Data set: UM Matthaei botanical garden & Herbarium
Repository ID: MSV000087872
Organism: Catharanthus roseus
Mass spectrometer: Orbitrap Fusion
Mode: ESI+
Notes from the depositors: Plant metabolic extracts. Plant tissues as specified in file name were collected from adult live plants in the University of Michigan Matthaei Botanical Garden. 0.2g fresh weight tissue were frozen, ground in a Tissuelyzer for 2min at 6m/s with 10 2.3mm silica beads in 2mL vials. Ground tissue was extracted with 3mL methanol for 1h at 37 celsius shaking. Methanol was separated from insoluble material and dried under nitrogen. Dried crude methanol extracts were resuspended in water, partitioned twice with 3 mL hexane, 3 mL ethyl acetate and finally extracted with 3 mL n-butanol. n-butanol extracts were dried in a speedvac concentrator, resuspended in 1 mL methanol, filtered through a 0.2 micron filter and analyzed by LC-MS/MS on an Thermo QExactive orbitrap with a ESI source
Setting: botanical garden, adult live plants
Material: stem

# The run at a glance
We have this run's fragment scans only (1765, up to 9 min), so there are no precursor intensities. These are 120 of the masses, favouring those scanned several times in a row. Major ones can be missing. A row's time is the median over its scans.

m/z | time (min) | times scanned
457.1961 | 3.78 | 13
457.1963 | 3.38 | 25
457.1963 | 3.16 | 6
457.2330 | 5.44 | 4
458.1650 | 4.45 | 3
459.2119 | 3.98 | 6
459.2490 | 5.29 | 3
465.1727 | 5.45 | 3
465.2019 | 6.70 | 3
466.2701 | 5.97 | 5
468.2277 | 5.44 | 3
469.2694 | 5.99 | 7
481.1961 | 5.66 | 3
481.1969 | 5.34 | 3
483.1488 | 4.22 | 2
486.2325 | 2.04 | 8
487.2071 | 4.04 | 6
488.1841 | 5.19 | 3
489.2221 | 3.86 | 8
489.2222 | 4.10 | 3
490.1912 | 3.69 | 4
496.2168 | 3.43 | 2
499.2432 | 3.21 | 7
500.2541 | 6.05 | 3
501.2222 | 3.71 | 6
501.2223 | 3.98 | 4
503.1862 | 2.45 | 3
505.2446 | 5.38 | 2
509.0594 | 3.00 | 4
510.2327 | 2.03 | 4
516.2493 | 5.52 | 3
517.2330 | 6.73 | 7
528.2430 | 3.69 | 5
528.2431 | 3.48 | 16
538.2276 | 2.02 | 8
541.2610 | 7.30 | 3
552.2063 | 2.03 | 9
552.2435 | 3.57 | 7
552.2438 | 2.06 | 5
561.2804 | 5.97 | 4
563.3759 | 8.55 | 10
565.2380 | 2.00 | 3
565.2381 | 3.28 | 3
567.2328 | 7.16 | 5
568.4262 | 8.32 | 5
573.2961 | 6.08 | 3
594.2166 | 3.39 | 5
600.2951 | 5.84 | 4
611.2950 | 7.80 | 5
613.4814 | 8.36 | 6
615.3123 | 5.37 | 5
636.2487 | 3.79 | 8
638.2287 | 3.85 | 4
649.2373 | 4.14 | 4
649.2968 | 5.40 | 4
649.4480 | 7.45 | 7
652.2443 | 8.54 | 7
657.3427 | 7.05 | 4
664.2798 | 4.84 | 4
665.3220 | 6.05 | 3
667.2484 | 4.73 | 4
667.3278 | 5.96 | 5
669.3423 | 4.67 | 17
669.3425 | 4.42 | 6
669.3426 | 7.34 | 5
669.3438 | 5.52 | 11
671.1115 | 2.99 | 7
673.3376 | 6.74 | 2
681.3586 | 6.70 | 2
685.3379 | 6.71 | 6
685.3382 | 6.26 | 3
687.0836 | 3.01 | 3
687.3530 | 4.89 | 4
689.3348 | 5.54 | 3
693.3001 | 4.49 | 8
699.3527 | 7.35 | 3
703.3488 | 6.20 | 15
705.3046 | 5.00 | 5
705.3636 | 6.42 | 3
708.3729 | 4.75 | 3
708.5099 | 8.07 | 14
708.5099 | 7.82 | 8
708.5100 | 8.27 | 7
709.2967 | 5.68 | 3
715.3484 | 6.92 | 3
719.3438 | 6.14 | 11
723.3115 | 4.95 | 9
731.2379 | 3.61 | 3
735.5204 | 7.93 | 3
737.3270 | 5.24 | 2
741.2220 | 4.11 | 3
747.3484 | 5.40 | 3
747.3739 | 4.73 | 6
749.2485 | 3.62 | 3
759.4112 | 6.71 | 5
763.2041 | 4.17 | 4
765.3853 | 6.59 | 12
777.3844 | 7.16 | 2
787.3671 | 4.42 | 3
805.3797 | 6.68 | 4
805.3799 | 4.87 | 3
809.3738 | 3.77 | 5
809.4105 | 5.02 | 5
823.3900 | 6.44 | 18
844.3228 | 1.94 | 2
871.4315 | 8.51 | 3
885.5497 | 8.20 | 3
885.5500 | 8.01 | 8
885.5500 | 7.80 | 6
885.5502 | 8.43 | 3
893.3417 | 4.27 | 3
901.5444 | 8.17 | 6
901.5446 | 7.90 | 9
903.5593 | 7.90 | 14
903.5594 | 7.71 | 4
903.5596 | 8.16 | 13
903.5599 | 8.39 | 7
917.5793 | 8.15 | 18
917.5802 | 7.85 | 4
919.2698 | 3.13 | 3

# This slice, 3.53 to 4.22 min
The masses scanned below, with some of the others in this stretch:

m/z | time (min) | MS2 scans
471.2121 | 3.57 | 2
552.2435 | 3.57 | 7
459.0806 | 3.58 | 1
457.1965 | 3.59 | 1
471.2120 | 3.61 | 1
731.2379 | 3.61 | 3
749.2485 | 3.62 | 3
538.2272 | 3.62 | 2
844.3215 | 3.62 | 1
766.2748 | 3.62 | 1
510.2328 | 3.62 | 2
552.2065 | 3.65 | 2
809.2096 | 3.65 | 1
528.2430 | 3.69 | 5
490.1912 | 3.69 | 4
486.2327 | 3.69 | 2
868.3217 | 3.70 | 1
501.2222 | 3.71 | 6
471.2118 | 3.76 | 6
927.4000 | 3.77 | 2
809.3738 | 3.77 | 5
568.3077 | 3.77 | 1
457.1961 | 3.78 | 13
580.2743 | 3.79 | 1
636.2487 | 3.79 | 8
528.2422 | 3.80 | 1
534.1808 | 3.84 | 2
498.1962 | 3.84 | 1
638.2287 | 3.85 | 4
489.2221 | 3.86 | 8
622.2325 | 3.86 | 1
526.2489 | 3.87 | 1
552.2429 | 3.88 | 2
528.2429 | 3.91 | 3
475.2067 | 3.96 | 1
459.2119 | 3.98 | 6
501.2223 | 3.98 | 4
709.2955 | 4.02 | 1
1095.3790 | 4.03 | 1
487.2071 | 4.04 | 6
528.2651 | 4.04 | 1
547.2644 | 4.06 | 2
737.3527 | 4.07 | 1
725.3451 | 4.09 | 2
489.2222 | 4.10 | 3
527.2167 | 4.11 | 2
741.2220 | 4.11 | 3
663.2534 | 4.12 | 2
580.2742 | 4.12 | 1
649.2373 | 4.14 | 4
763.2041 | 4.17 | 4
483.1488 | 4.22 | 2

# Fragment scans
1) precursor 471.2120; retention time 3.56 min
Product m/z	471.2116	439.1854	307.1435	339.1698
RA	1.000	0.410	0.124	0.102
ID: Likely formula C25H30N2O7 ([M+H]+, ion C25H31N2O7+). Likely class: Strychnos alkaloids.
Ranked candidates for C25H30N2O7 [M+H]+: CC=C1CN2CCC34C(=C(C(=O)OC)C1CC23)Nc1c(OC2OCC(O)C(O)C2O)cccc14: 0.16 | none of these: 0.84
Peak formulas, by exact mass: 307.1435 C19H19N2O2+ loss of C6H12O5 | 339.1698 C20H23N2O3+ loss of C5H8O4 | 439.1854 C24H27N2O6+ loss of CH4O | 471.2116 C25H31N2O7+ precursor

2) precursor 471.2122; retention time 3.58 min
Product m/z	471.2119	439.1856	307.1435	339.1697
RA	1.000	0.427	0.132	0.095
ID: Likely formula C25H30N2O7 ([M+H]+, ion C25H31N2O7+). Likely class: Strychnos alkaloids.
Ranked candidates for C25H30N2O7 [M+H]+: CC=C1CN2CCC34C(=C(C(=O)OC)C1CC23)Nc1c(OC2OCC(O)C(O)C2O)cccc14: 0.16 | none of these: 0.84
Peak formulas, by exact mass: 307.1435 C19H19N2O2+ loss of C6H12O5 | 339.1697 C20H23N2O3+ loss of C5H8O4 | 439.1856 C24H27N2O6+ loss of CH4O | 471.2119 C25H31N2O7+ precursor

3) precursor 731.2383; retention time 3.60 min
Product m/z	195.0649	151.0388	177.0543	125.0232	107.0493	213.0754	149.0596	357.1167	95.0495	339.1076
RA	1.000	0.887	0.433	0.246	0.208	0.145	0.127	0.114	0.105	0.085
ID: Best ion formula, uncertain: C32H43O19+.
Peak formulas, by exact mass: 95.0495 C6H7O+ | 107.0493 C7H7O+ | 125.0232 C6H5O3+ | 149.0596 C9H9O2+ | 151.0388 C8H7O3+ | 177.0543 C10H9O3+ | 195.0649 C10H11O4+ | 213.0754 C10H13O5+ | 339.1076 C16H19O8+ | 357.1167 C16H21O9+

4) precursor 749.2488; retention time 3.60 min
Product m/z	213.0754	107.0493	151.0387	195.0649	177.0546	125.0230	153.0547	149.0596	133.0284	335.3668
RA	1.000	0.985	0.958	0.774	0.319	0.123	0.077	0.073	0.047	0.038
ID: Best ion formula, uncertain: C32H45O20+.
Ranked candidates for C16H22O10 [2M+H]+: Secologanate, C=CC1C(OC2OC(CO)C(O)C(O)C2O)OC=C(C(=O)O)C1CC=O: 0.14 | Secologanic acid, C=CC1C(OC2OC(CO)C(O)C(O)C2O)OC=C2C(=O)OC(O)CC21: 0.10 | none of these: 0.76
Peak formulas, by exact mass: 107.0493 C7H7O+ | 125.0230 C6H5O3+ | 133.0284 C8H5O2+ | 149.0596 C9H9O2+ | 151.0387 C8H7O3+ | 153.0547 C8H9O3+ | 177.0546 C10H9O3+ | 195.0649 C10H11O4+ | 213.0754 C10H13O5+

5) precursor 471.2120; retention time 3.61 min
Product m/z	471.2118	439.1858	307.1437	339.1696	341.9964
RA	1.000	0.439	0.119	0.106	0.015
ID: Likely formula C25H30N2O7 ([M+H]+, ion C25H31N2O7+). Likely class: Strychnos alkaloids.
Ranked candidates for C25H30N2O7 [M+H]+: CC=C1CN2CCC34C(=C(C(=O)OC)C1CC23)Nc1c(OC2OCC(O)C(O)C2O)cccc14: 0.16 | none of these: 0.84
Peak formulas, by exact mass: 307.1437 C19H19N2O2+ loss of C6H12O5 | 339.1696 C20H23N2O3+ loss of C5H8O4 | 439.1858 C24H27N2O6+ loss of CH4O | 471.2118 C25H31N2O7+ precursor

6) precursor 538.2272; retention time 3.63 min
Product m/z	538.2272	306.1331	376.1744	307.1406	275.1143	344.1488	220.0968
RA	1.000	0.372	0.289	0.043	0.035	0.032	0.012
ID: Likely formula C26H35NO11 ([M+H]+, ion C26H36NO11+).
Ranked candidates for C26H35NO11 [M+H]+: C=CC1C(OC2OC(CO)C(O)C(O)C2O)OC=C(C(=O)OC)C1C=CC1=CC=CN(CCCC(=O)O)C1: 0.21 | 6-O-Methyldeacetylisoipecoside, C=CC1C(OC2OC(CO)C(O)C(O)C2O)OC=C(C(=O)OC)C1CC1NCCc2cc(OC)c(O)cc21: 0.05 | C=CC1C(OC2OC(CO)C(O)C(O)C2O)OC=C(C(=O)OC)C1CC1NCCc2cc(O)c(OC)cc21: 0.03 | none of these: 0.71
Peak formulas, by exact mass: 275.1143 C12H19O7+ | 306.1331 C16H20NO5+ | 307.1406 C13H23O8+ | 344.1488 C19H22NO5+ loss of C7H14O6 | 376.1744 C20H26NO6+ loss of C6H10O5 | 538.2272 C26H36NO11+ precursor

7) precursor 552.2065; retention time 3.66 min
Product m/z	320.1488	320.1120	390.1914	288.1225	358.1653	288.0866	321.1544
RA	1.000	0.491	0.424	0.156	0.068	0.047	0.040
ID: Best ion formula, uncertain: C26H34NO12+.
Peak formulas, by exact mass: 288.0866 C15H14NO5+ | 288.1225 C16H18NO4+ | 320.1120 C16H18NO6+ | 320.1488 C17H22NO5+ | 358.1653 C20H24NO5+ loss of C6H10O7 | 390.1914 C21H28NO6+ loss of C5H6O6

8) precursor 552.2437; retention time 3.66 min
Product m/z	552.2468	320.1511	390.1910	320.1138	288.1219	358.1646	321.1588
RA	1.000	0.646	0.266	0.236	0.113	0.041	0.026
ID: Best ion formula, uncertain: C27H38NO11+. Likely class: Prenol lipids.
Ranked candidates for C27H37NO11 [M+H]+: C=CC1C(OC2OC(CO)C(O)C(O)C2O)OC=C(C(=O)OC)C1CC1NCCc2cc(OC)c(OC)cc21: 0.12 | none of these: 0.88
Peak formulas, by exact mass: 288.1219 C16H18NO4+ | 320.1138 C16H18NO6+ | 320.1511 C17H22NO5+ | 358.1646 C20H24NO5+ loss of C7H14O6 | 390.1910 C21H28NO6+ loss of C6H10O5 | 552.2468 C27H38NO11+ precursor

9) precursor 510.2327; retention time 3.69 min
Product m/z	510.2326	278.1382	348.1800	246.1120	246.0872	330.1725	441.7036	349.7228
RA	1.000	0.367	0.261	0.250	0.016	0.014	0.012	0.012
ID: Best ion formula, uncertain: C23H37NNaO10+. Another ion of the same compound would help confirm this.
Peak formulas, by exact mass: 246.1120 C14H16NO3+ | 278.1382 C15H20NO4+ | 510.2326 C23H37NNaO10+ precursor

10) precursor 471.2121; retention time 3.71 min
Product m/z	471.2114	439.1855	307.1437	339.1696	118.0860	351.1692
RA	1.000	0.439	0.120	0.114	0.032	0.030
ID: Likely formula C25H30N2O7 ([M+H]+, ion C25H31N2O7+). Likely class: Strychnos alkaloids.
Ranked candidates for C25H30N2O7 [M+H]+: CC=C1CN2CCC34C(=C(C(=O)OC)C1CC23)Nc1c(OC2OCC(O)C(O)C2O)cccc14: 0.16 | none of these: 0.84
Peak formulas, by exact mass: 118.0860 C5H12NO2+ | 307.1437 C19H19N2O2+ loss of C6H12O5 | 339.1696 C20H23N2O3+ loss of C5H8O4 | 351.1692 C21H23N2O3+ loss of C4H8O4 | 439.1855 C24H27N2O6+ loss of CH4O | 471.2114 C25H31N2O7+ precursor

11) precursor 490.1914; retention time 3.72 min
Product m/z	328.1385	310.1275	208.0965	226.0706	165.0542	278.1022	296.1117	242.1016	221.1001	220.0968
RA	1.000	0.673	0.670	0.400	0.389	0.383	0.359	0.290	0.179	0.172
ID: Best ion formula, uncertain: C21H32NO12+.
Peak formulas, by exact mass: 165.0542 C9H9O3+ | 208.0965 C11H14NO3+ | 220.0968 C12H14NO3+ | 226.0706 C10H12NO5+ | 242.1016 C11H16NO5+ | 278.1022 C14H16NO5+ | 296.1117 C14H18NO6+ loss of C7H14O6 | 310.1275 C15H20NO6+ loss of C6H12O6 | 328.1385 C15H22NO7+ loss of C6H10O5

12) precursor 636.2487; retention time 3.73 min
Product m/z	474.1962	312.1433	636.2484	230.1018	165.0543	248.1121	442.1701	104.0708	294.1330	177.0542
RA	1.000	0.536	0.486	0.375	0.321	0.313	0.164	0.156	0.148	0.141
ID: Best ion formula, uncertain: C27H42NO16+.
Peak formulas, by exact mass: 104.0708 C4H10NO2+ | 165.0543 C9H9O3+ | 177.0542 C10H9O3+ | 230.1018 C10H16NO5+ | 248.1121 C10H18NO6+ | 294.1330 C15H20NO5+ | 312.1433 C15H22NO6+ | 442.1701 C20H28NO10+ loss of C7H14O6 | 474.1962 C21H32NO11+ loss of C6H10O5 | 636.2484 C27H42NO16+ precursor

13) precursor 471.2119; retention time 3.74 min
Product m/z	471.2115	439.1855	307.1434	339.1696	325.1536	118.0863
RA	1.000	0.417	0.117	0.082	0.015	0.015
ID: Likely formula C25H30N2O7 ([M+H]+, ion C25H31N2O7+). Likely class: Strychnos alkaloids.
Ranked candidates for C25H30N2O7 [M+H]+: CC=C1CN2CCC34C(=C(C(=O)OC)C1CC23)Nc1c(OC2OCC(O)C(O)C2O)cccc14: 0.16 | none of these: 0.84
Peak formulas, by exact mass: 307.1434 C19H19N2O2+ loss of C6H12O5 | 339.1696 C20H23N2O3+ loss of C5H8O4 | 439.1855 C24H27N2O6+ loss of CH4O | 471.2115 C25H31N2O7+ precursor

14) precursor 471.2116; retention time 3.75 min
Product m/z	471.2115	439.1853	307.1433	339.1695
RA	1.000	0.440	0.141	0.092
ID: Likely formula C25H30N2O7 ([M+H]+, ion C25H31N2O7+). Likely class: Strychnos alkaloids.
Ranked candidates for C25H30N2O7 [M+H]+: CC=C1CN2CCC34C(=C(C(=O)OC)C1CC23)Nc1c(OC2OCC(O)C(O)C2O)cccc14: 0.16 | none of these: 0.84
Peak formulas, by exact mass: 307.1433 C19H19N2O2+ loss of C6H12O5 | 339.1695 C20H23N2O3+ loss of C5H8O4 | 439.1853 C24H27N2O6+ loss of CH4O | 471.2115 C25H31N2O7+ precursor

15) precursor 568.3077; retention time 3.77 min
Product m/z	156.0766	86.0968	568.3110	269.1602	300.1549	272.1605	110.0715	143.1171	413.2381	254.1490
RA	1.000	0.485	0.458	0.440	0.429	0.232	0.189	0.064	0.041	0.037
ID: Likely formula C25H41N7O8 ([M+H]+, ion C25H42N7O8+). Likely class: Polypeptides.
Peak formulas, by exact mass: 86.0968 C5H12N+ | 110.0715 C5H8N3+ | 143.1171 C7H15N2O+ | 156.0766 C6H10N3O2+ | 272.1605 C12H22N3O4+ | 300.1549 C13H22N3O5+ | 568.3110 C25H42N7O8+ precursor

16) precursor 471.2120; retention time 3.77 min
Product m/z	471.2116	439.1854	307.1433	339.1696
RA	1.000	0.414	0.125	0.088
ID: Likely formula C25H30N2O7 ([M+H]+, ion C25H31N2O7+). Likely class: Strychnos alkaloids.
Ranked candidates for C25H30N2O7 [M+H]+: CC=C1CN2CCC34C(=C(C(=O)OC)C1CC23)Nc1c(OC2OCC(O)C(O)C2O)cccc14: 0.16 | none of these: 0.84
Peak formulas, by exact mass: 307.1433 C19H19N2O2+ loss of C6H12O5 | 339.1696 C20H23N2O3+ loss of C5H8O4 | 439.1854 C24H27N2O6+ loss of CH4O | 471.2116 C25H31N2O7+ precursor

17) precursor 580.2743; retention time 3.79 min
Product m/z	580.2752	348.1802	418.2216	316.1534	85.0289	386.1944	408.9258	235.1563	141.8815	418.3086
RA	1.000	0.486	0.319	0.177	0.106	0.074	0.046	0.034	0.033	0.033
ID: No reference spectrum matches. Formula candidates: C29H42NO11+ 0.40. Losses from the precursor: C6H10O5 to 418.2216. Small ions: 85.0289 C4H5O2+.

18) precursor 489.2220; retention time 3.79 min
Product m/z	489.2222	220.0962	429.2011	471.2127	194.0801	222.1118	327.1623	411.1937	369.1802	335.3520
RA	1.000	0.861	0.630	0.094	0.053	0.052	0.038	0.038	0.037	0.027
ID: Likely formula C25H32N2O8 ([M+H]+, ion C25H33N2O8+). Likely class: Plumeran-type alkaloids.
Ranked candidates for C25H32N2O8 [M+H]+: CCC12C=CCN3CCC4(c5cc(O)c(OC)c(O)c5N(C)C4C(O)(C(=O)OC)C1OC(C)=O)C32 (in silico): 0.12 | CCC12CC(CO)N3C(=O)CC4(c5ccc(OC)cc5N(C)C4C(O)(C(=O)OC)C1OC(C)=O)C32: 0.08 | COC(=O)N1c2c(ccc(OC)c2OC)C23CCN4CCCC5(CCC12C(O)(C(=O)OC)C5)C43O: 0.06 | none of these: 0.74
Peak formulas, by exact mass: 220.0962 C12H14NO3+ | 222.1118 C12H16NO3+ | 369.1802 C21H25N2O4+ loss of C4H8O4 | 411.1937 C23H27N2O5+ loss of C2H6O3 | 429.2011 C23H29N2O6+ loss of C2H4O2 | 471.2127 C25H31N2O7+ loss of H2O | 489.2222 C25H33N2O8+ precursor

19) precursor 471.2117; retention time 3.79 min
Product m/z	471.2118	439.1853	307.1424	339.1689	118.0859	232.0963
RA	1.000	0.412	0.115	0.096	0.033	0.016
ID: Likely formula C25H30N2O7 ([M+H]+, ion C25H31N2O7+). Likely class: Strychnos alkaloids.
Ranked candidates for C25H30N2O7 [M+H]+: CC=C1CN2CCC34C(=C(C(=O)OC)C1CC23)Nc1c(OC2OCC(O)C(O)C2O)cccc14: 0.16 | none of these: 0.84
Peak formulas, by exact mass: 118.0859 C5H12NO2+ | 307.1424 C16H21NO5+• | 339.1689 C20H23N2O3+ loss of C5H8O4 | 439.1853 C24H27N2O6+ loss of CH4O | 471.2118 C25H31N2O7+ precursor

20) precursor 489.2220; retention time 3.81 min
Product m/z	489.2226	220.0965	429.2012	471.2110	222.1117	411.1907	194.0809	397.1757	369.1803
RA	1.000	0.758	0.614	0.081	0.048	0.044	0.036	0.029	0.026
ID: Likely formula C25H32N2O8 ([M+H]+, ion C25H33N2O8+). Likely class: Plumeran-type alkaloids.
Ranked candidates for C25H32N2O8 [M+H]+: CCC12C=CCN3CCC4(c5cc(O)c(OC)c(O)c5N(C)C4C(O)(C(=O)OC)C1OC(C)=O)C32 (in silico): 0.12 | CCC12CC(CO)N3C(=O)CC4(c5ccc(OC)cc5N(C)C4C(O)(C(=O)OC)C1OC(C)=O)C32: 0.08 | COC(=O)N1c2c(ccc(OC)c2OC)C23CCN4CCCC5(CCC12C(O)(C(=O)OC)C5)C43O: 0.06 | none of these: 0.74
Peak formulas, by exact mass: 194.0809 C10H12NO3+ | 220.0965 C12H14NO3+ | 222.1117 C12H16NO3+ | 411.1907 C23H27N2O5+ loss of C2H6O3 | 429.2012 C23H29N2O6+ loss of C2H4O2 | 471.2110 C25H31N2O7+ loss of H2O | 489.2226 C25H33N2O8+ precursor

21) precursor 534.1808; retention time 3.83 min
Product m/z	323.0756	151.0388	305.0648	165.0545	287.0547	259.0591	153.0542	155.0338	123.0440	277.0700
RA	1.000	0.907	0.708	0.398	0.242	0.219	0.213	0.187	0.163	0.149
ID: Likely formula C22H28O14 ([M+NH4]+, ion C22H32NO14+).
Peak formulas, by exact mass: 123.0440 C7H7O2+ | 151.0388 C8H7O3+ | 153.0542 C8H9O3+ | 155.0338 C7H7O4+ | 165.0545 C9H9O3+ | 259.0591 C14H11O5+ | 277.0700 C14H13O6+ | 287.0547 C15H11O6+ | 323.0756 C15H15O8+

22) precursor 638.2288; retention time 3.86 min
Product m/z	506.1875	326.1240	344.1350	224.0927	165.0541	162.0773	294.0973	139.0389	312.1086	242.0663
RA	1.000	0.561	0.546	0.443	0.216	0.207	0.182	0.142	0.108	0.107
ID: Best ion formula, uncertain: C26H40NO17+.
Peak formulas, by exact mass: 139.0389 C7H7O3+ | 165.0541 C9H9O3+ | 224.0927 C11H14NO4+ | 242.0663 C10H12NO6+ | 294.0973 C14H16NO6+ | 312.1086 C14H18NO7+ | 326.1240 C15H20NO7+ | 344.1350 C15H22NO8+ | 506.1875 C21H32NO13+ loss of C5H8O4

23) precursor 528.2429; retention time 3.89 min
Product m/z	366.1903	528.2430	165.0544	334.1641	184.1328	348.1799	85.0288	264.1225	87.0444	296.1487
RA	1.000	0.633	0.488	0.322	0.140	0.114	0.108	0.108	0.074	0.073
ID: Likely formula C25H37NO11 ([M+H]+, ion C25H38NO11+).
Ranked candidates for C25H37NO11 [M+H]+: C=CC1C(OC2OC(CO)C(O)C(O)C2O)OC=C(C(=O)OC)C1C=CC1CCCN1CCCC(=O)O (in silico): 0.12 | none of these: 0.88
Peak formulas, by exact mass: 85.0288 C4H5O2+ | 87.0444 C4H7O2+ | 165.0544 C9H9O3+ | 184.1328 C10H18NO2+ | 264.1225 C14H18NO4+ | 296.1487 C15H22NO5+ | 334.1641 C18H24NO5+ loss of C7H14O6 | 348.1799 C19H26NO5+ loss of C6H12O6 | 366.1903 C19H28NO6+ loss of C6H10O5 | 528.2430 C25H38NO11+ precursor

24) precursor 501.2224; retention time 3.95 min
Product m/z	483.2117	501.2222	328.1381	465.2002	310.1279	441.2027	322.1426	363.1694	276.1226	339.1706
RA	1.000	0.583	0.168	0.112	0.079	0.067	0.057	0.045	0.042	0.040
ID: Likely formula C26H32N2O8 ([M+H]+, ion C26H33N2O8+).
Peak formulas, by exact mass: 276.1226 C15H18NO4+ | 310.1279 C15H20NO6+ loss of C11H13NO2 | 322.1426 C20H20NO3+ loss of C6H13NO5 | 328.1381 C15H22NO7+ loss of C11H11NO | 363.1694 C22H23N2O3+ loss of C4H10O5 | 441.2027 C24H29N2O6+ loss of C2H4O2 | 465.2002 C26H29N2O6+ loss of 2 H2O | 483.2117 C26H31N2O7+ loss of H2O | 501.2222 C26H33N2O8+ precursor

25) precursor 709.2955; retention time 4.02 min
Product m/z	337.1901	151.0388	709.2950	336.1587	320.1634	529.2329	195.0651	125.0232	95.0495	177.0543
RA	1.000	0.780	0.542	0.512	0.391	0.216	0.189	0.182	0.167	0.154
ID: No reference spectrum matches. No confident formula. Losses from the precursor: C6H12O6 to 529.2329. Small ions: 95.0495 C6H7O+.

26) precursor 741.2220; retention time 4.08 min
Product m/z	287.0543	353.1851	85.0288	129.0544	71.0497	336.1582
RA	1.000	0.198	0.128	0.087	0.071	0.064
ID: Likely formula C33H40O19 ([M+H]+, ion C33H41O19+). Likely class: Flavonoids.
Ranked candidates for C33H40O19 [M+H]+: Kaempferol-3-Glucoside-2''-Rhamnoside-7-Rhamnoside, CC1OC(Oc2cc(O)c3c(=O)c(OC4OC(CO)C(O)C(O)C4OC4OC(C)C(O)C(O)C4O)c(-c4ccc(O)cc4)oc3c2)C(O)C(O)C1O: 0.16 | CC1OC(Oc2cc(O)c3c(=O)c(OC4OC(C)C(O)C(O)C4OC4OC(CO)C(O)C(O)C4O)c(-c4ccc(O)cc4)oc3c2)C(O)C(O)C1O: 0.10 | CC1OC(Oc2c(-c3ccc(O)cc3)oc3cc(OC4OC(CO)C(O)C(O)C4OC4OC(C)C(O)C(O)C4O)cc(O)c3c2=O)C(O)C(O)C1O: 0.09 | CC1OC(Oc2cc(O)c3c(=O)c(OC4OC(C)C(OC5OC(CO)C(O)C(O)C5O)C(O)C4O)c(-c4ccc(O)cc4)oc3c2)C(O)C(O)C1O: 0.08 | none of these: 0.57
Peak formulas, by exact mass: 71.0497 C4H7O+ | 85.0288 C4H5O2+ | 129.0544 C6H9O3+ | 287.0543 C15H11O6+

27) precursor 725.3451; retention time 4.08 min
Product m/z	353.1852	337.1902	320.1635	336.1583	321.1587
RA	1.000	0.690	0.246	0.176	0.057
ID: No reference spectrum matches. Formula candidates: C30H53N4O16+ 0.08.

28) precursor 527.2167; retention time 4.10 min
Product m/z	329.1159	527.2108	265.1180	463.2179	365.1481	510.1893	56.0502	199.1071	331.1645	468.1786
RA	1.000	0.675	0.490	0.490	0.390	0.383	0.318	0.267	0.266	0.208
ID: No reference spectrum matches. Formula candidates: C23H35N4O8S+ 0.52. If C23H35N4O8S+: fragments: 510.1893 C23H32N3O8S+, 468.1786 C21H30N3O7S+, 463.2179 C22H31N4O7+, 265.1180 C13H17N2O4+, 199.1071 C9H15N2O3+, 56.0502 C3H6N+. Losses from the precursor: NH3 to 510.1893.

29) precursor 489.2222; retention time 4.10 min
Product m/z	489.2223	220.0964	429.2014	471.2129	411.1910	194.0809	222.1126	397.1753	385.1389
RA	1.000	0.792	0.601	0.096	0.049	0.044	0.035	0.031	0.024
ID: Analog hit: Vindoline | CCC12C=CCN3CCC4(c5ccc(OC)cc5N(C)C4C(O)(C(=O)OC)C1OC(C)=O)C32 | [M+H]+ | delta +31.9898 | +O2. So [M+H]+ of C25H32N2O8. Probably two more oxygens; the site is not known. The formula is firmer than the structure.
Peak formulas, by exact mass: 194.0809 C10H12NO3+ | 220.0964 C12H14NO3+ | 222.1126 C12H16NO3+ | 397.1753 C22H25N2O5+ loss of C3H8O3 | 411.1910 C23H27N2O5+ loss of C2H6O3 | 429.2014 C23H29N2O6+ loss of C2H4O2 | 471.2129 C25H31N2O7+ loss of H2O | 489.2223 C25H33N2O8+ precursor

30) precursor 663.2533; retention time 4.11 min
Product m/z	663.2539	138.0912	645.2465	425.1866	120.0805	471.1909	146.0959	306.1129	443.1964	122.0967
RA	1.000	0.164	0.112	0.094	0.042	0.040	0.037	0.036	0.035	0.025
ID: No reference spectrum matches. Formula candidates: C35H39N2O11+ 0.20; C27H43N4O13S+ 0.10. Small ions: 146.0959 C10H12N+, 122.0967 C8H12N+, 120.0805 C8H10N+. Commonly read as 120.0805 (phenylalanine immonium), though other structures fit.

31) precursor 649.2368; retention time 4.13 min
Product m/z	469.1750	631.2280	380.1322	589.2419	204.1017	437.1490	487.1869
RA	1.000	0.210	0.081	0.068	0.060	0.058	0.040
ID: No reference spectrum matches. Formula candidates: C32H38N2NaO11+ 0.25; C34H37N2O11+ 0.09. Losses from the precursor: H2O to 631.2280, C6H12O6 to 469.1750.

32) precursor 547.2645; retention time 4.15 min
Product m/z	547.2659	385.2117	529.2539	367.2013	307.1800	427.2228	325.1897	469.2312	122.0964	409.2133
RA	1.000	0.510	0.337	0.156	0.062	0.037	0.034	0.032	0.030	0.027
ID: Likely formula C28H38N2O9 ([M+H]+, ion C28H39N2O9+).
Peak formulas, by exact mass: 122.0964 C8H12N+ | 307.1800 C20H23N2O+ | 325.1897 C20H25N2O2+ | 367.2013 C22H27N2O3+ loss of C6H12O6 | 385.2117 C22H29N2O4+ loss of C6H10O5 | 409.2133 C24H29N2O4+ loss of C4H10O5 | 427.2228 C24H31N2O5+ loss of C4H8O4 | 529.2539 C28H37N2O8+ loss of H2O | 547.2659 C28H39N2O9+ precursor

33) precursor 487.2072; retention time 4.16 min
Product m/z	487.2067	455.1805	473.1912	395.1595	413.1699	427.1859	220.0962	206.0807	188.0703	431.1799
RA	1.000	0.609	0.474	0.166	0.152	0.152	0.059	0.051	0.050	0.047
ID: Likely formula C25H30N2O8 ([M+H]+, ion C25H31N2O8+).
Peak formulas, by exact mass: 188.0703 C11H10NO2+ | 206.0807 C11H12NO3+ | 220.0962 C12H14NO3+ | 395.1595 C22H23N2O5+ loss of C3H8O3 | 413.1699 C22H25N2O6+ loss of C3H6O2 | 427.1859 C23H27N2O6+ loss of C2H4O2 | 431.1799 C22H27N2O7+ loss of C3H4O | 455.1805 C24H27N2O7+ loss of CH4O | 473.1912 C24H29N2O8+ loss of CH2 | 487.2067 C25H31N2O8+ precursor

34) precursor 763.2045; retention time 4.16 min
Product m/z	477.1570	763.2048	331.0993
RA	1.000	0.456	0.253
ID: Appears at about the same time as scan 26, and the two masses fit one molecule, C33H40O19, as [M+H]+ there and [M+Na]+ here. C33H40O19, [M+Na]+: Clitorin or an isomer (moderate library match). CC1OC(OCC2OC(Oc3c(-c4ccc(O)cc4)oc4cc(O)cc(O)c4c3=O)C(OC3OC(C)C(O)C(O)C3O)C(O)C2O)C(O)C(O)C1O. Class: Phenylpropanoids and polyketides / Flavonoids.
Peak formulas, by exact mass: 331.0993 C12H20NaO9+ | 763.2048 C33H40NaO19+ precursor

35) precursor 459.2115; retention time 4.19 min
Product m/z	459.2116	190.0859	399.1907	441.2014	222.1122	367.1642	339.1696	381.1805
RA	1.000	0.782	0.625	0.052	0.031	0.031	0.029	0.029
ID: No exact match. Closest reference: Vindoline, CCC12C=CCN3CCC4(c5ccc(OC)cc5N(C)C4C(O)(C(=O)OC)C1OC(C)=O)C32 ([M+H]+ 457.2333), shifted by +1.9793 (+O -CH2). Likely C24H30N2O7, observed as [M+H]+. The link is tentative.
Peak formulas, by exact mass: 190.0859 C11H12NO2+ | 222.1122 C12H16NO3+ | 339.1696 C20H23N2O3+ loss of C4H8O4 | 367.1642 C21H23N2O4+ loss of C3H8O3 | 381.1805 C22H25N2O4+ loss of C2H6O3 | 399.1907 C22H27N2O5+ loss of C2H4O2 | 441.2014 C24H29N2O6+ loss of H2O | 459.2116 C24H31N2O7+ precursor

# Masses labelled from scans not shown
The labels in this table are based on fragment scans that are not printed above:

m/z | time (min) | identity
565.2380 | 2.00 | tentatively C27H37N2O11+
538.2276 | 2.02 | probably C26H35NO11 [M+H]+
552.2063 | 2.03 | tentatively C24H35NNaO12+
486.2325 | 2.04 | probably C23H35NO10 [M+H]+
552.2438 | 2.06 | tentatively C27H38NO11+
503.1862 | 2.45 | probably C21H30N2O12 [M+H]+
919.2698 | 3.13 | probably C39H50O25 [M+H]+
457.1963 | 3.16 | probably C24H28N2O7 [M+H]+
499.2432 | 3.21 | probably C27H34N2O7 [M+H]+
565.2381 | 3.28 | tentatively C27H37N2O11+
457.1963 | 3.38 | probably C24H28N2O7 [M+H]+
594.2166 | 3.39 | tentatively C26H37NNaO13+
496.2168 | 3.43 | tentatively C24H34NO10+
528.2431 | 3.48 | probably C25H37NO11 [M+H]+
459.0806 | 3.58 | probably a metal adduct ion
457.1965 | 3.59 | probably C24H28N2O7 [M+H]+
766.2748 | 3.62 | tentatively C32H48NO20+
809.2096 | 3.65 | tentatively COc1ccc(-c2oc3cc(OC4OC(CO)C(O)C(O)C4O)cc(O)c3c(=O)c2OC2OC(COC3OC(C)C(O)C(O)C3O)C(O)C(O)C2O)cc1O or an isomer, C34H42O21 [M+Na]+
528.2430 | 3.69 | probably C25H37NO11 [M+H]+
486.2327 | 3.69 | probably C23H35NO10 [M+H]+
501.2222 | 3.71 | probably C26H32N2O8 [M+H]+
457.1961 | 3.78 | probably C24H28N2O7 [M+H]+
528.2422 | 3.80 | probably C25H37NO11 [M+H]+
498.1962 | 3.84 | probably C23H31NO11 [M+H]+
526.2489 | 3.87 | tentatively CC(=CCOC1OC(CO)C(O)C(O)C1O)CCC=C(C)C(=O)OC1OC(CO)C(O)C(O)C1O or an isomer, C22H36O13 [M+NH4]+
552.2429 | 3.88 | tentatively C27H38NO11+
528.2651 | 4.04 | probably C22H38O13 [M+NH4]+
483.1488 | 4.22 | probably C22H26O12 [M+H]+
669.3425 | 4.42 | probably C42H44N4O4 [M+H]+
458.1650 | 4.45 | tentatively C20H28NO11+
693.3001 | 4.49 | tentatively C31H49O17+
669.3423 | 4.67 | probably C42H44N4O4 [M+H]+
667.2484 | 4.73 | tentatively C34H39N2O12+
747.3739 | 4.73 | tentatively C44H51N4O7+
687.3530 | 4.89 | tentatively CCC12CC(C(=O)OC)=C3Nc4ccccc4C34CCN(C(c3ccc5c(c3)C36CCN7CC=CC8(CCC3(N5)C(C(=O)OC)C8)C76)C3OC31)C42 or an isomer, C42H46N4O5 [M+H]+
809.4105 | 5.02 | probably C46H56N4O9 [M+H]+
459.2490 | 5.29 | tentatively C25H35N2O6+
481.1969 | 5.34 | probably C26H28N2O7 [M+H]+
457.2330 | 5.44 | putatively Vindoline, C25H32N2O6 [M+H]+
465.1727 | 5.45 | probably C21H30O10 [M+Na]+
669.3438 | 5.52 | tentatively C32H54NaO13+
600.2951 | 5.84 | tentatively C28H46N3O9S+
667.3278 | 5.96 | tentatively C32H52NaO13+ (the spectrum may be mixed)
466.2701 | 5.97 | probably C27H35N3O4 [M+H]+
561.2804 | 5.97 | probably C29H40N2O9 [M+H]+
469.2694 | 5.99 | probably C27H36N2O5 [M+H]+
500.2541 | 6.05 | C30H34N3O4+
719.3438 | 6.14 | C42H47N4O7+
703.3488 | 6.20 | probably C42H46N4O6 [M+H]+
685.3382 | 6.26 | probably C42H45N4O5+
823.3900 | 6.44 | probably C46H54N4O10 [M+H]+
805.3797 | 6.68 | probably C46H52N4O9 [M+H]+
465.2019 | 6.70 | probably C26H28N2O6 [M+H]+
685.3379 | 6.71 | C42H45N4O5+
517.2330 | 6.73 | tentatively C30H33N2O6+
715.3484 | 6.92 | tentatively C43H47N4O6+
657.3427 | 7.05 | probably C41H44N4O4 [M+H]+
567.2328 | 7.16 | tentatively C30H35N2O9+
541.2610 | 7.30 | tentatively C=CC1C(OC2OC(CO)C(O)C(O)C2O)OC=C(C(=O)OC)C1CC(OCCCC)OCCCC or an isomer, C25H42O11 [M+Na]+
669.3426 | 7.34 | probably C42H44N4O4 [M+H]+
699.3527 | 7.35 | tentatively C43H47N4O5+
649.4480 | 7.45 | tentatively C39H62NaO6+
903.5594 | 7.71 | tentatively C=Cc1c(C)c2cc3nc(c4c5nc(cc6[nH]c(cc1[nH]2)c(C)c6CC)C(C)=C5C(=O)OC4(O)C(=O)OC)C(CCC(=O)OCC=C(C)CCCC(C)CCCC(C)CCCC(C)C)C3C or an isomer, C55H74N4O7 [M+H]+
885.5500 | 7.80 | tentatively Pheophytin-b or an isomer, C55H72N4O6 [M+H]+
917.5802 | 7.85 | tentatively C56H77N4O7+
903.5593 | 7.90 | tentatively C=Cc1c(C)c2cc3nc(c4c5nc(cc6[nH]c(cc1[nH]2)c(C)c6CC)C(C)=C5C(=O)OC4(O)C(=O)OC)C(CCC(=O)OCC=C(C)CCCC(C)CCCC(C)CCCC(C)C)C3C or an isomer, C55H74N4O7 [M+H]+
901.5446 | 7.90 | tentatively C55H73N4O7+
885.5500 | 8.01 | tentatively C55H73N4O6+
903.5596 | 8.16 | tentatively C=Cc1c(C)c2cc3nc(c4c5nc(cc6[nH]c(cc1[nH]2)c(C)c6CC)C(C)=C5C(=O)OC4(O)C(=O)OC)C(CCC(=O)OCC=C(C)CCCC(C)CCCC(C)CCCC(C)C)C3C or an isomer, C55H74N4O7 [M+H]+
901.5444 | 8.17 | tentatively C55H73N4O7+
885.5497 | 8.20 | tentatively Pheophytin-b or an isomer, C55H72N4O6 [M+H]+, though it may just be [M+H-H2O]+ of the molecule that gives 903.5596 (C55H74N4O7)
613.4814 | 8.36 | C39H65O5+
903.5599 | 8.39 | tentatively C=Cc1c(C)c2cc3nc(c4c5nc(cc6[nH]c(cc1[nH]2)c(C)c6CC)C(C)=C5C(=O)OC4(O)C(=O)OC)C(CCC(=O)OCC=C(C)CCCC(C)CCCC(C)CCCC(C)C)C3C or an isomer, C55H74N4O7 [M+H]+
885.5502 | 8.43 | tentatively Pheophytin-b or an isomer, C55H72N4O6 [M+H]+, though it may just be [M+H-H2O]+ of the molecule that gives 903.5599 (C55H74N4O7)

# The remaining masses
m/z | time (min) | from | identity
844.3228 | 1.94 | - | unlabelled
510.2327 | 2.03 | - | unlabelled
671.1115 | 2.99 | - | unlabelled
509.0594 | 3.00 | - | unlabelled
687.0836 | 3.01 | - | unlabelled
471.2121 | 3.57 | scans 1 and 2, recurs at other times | probably C25H30N2O7 [M+H]+ (perhaps background, or a peak's tail)
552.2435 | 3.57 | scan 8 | tentatively C27H38NO11+
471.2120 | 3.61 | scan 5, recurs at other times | probably C25H30N2O7 [M+H]+ (perhaps background, or a peak's tail)
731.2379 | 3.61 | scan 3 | tentatively C32H43O19+
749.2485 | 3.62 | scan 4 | tentatively C32H45O20+
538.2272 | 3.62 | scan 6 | probably C26H35NO11 [M+H]+
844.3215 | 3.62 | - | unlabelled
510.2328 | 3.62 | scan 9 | tentatively C23H37NNaO10+
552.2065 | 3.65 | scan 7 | tentatively C26H34NO12+
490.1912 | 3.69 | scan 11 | tentatively C21H32NO12+
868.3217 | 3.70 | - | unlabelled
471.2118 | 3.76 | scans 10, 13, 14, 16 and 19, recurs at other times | probably C25H30N2O7 [M+H]+ (perhaps background, or a peak's tail)
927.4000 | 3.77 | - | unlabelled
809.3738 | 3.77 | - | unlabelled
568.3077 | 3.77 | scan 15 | probably C25H41N7O8 [M+H]+
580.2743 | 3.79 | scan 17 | unlabelled
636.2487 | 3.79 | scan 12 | tentatively C27H42NO16+
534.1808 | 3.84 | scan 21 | probably C22H28O14 [M+NH4]+
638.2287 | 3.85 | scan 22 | tentatively C26H40NO17+
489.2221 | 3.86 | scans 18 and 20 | probably C25H32N2O8 [M+H]+
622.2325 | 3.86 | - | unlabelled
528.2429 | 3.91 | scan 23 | probably C25H37NO11 [M+H]+
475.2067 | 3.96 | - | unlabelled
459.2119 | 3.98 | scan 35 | probably C24H30N2O7 [M+H]+
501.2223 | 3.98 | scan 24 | probably C26H32N2O8 [M+H]+
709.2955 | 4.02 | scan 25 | unlabelled
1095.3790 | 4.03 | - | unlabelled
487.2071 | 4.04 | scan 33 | probably C25H30N2O8 [M+H]+
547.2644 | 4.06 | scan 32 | probably C28H38N2O9 [M+H]+
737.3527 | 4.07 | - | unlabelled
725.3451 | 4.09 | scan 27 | unlabelled
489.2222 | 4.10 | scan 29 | probably C25H32N2O8 [M+H]+
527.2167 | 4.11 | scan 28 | unlabelled
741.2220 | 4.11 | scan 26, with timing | probably [M+H]+ of the molecule that gives 763.2041 (tentatively Clitorin or an isomer)
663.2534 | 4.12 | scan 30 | unlabelled
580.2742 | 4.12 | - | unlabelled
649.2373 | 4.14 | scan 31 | unlabelled
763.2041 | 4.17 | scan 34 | tentatively Clitorin or an isomer, C33H40O19 [M+Na]+
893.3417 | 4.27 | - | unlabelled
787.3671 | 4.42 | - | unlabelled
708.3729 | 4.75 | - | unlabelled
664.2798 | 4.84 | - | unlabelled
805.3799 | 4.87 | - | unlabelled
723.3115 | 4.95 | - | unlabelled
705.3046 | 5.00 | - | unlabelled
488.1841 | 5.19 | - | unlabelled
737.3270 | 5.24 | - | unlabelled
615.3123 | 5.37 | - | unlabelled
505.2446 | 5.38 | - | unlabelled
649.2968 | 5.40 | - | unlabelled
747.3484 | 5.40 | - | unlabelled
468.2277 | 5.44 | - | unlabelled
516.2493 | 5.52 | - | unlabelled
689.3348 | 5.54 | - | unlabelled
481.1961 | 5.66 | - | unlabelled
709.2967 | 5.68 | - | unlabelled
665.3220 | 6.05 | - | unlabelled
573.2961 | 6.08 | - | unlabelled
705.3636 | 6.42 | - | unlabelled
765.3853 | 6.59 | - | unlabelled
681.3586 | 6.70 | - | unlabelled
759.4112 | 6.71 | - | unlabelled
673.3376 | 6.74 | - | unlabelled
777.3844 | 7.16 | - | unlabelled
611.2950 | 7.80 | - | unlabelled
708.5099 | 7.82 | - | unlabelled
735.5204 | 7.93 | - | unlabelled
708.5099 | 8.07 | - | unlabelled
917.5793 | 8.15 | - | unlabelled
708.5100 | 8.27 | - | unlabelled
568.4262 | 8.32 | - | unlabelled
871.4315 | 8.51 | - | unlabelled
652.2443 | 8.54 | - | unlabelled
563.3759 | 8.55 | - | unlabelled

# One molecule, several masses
- At 4.17 min, 2 masses probably come from one molecule, tentatively Clitorin or an isomer (C33H40O19): 763.2041 [M+Na]+ and 741.2220 [M+H]+.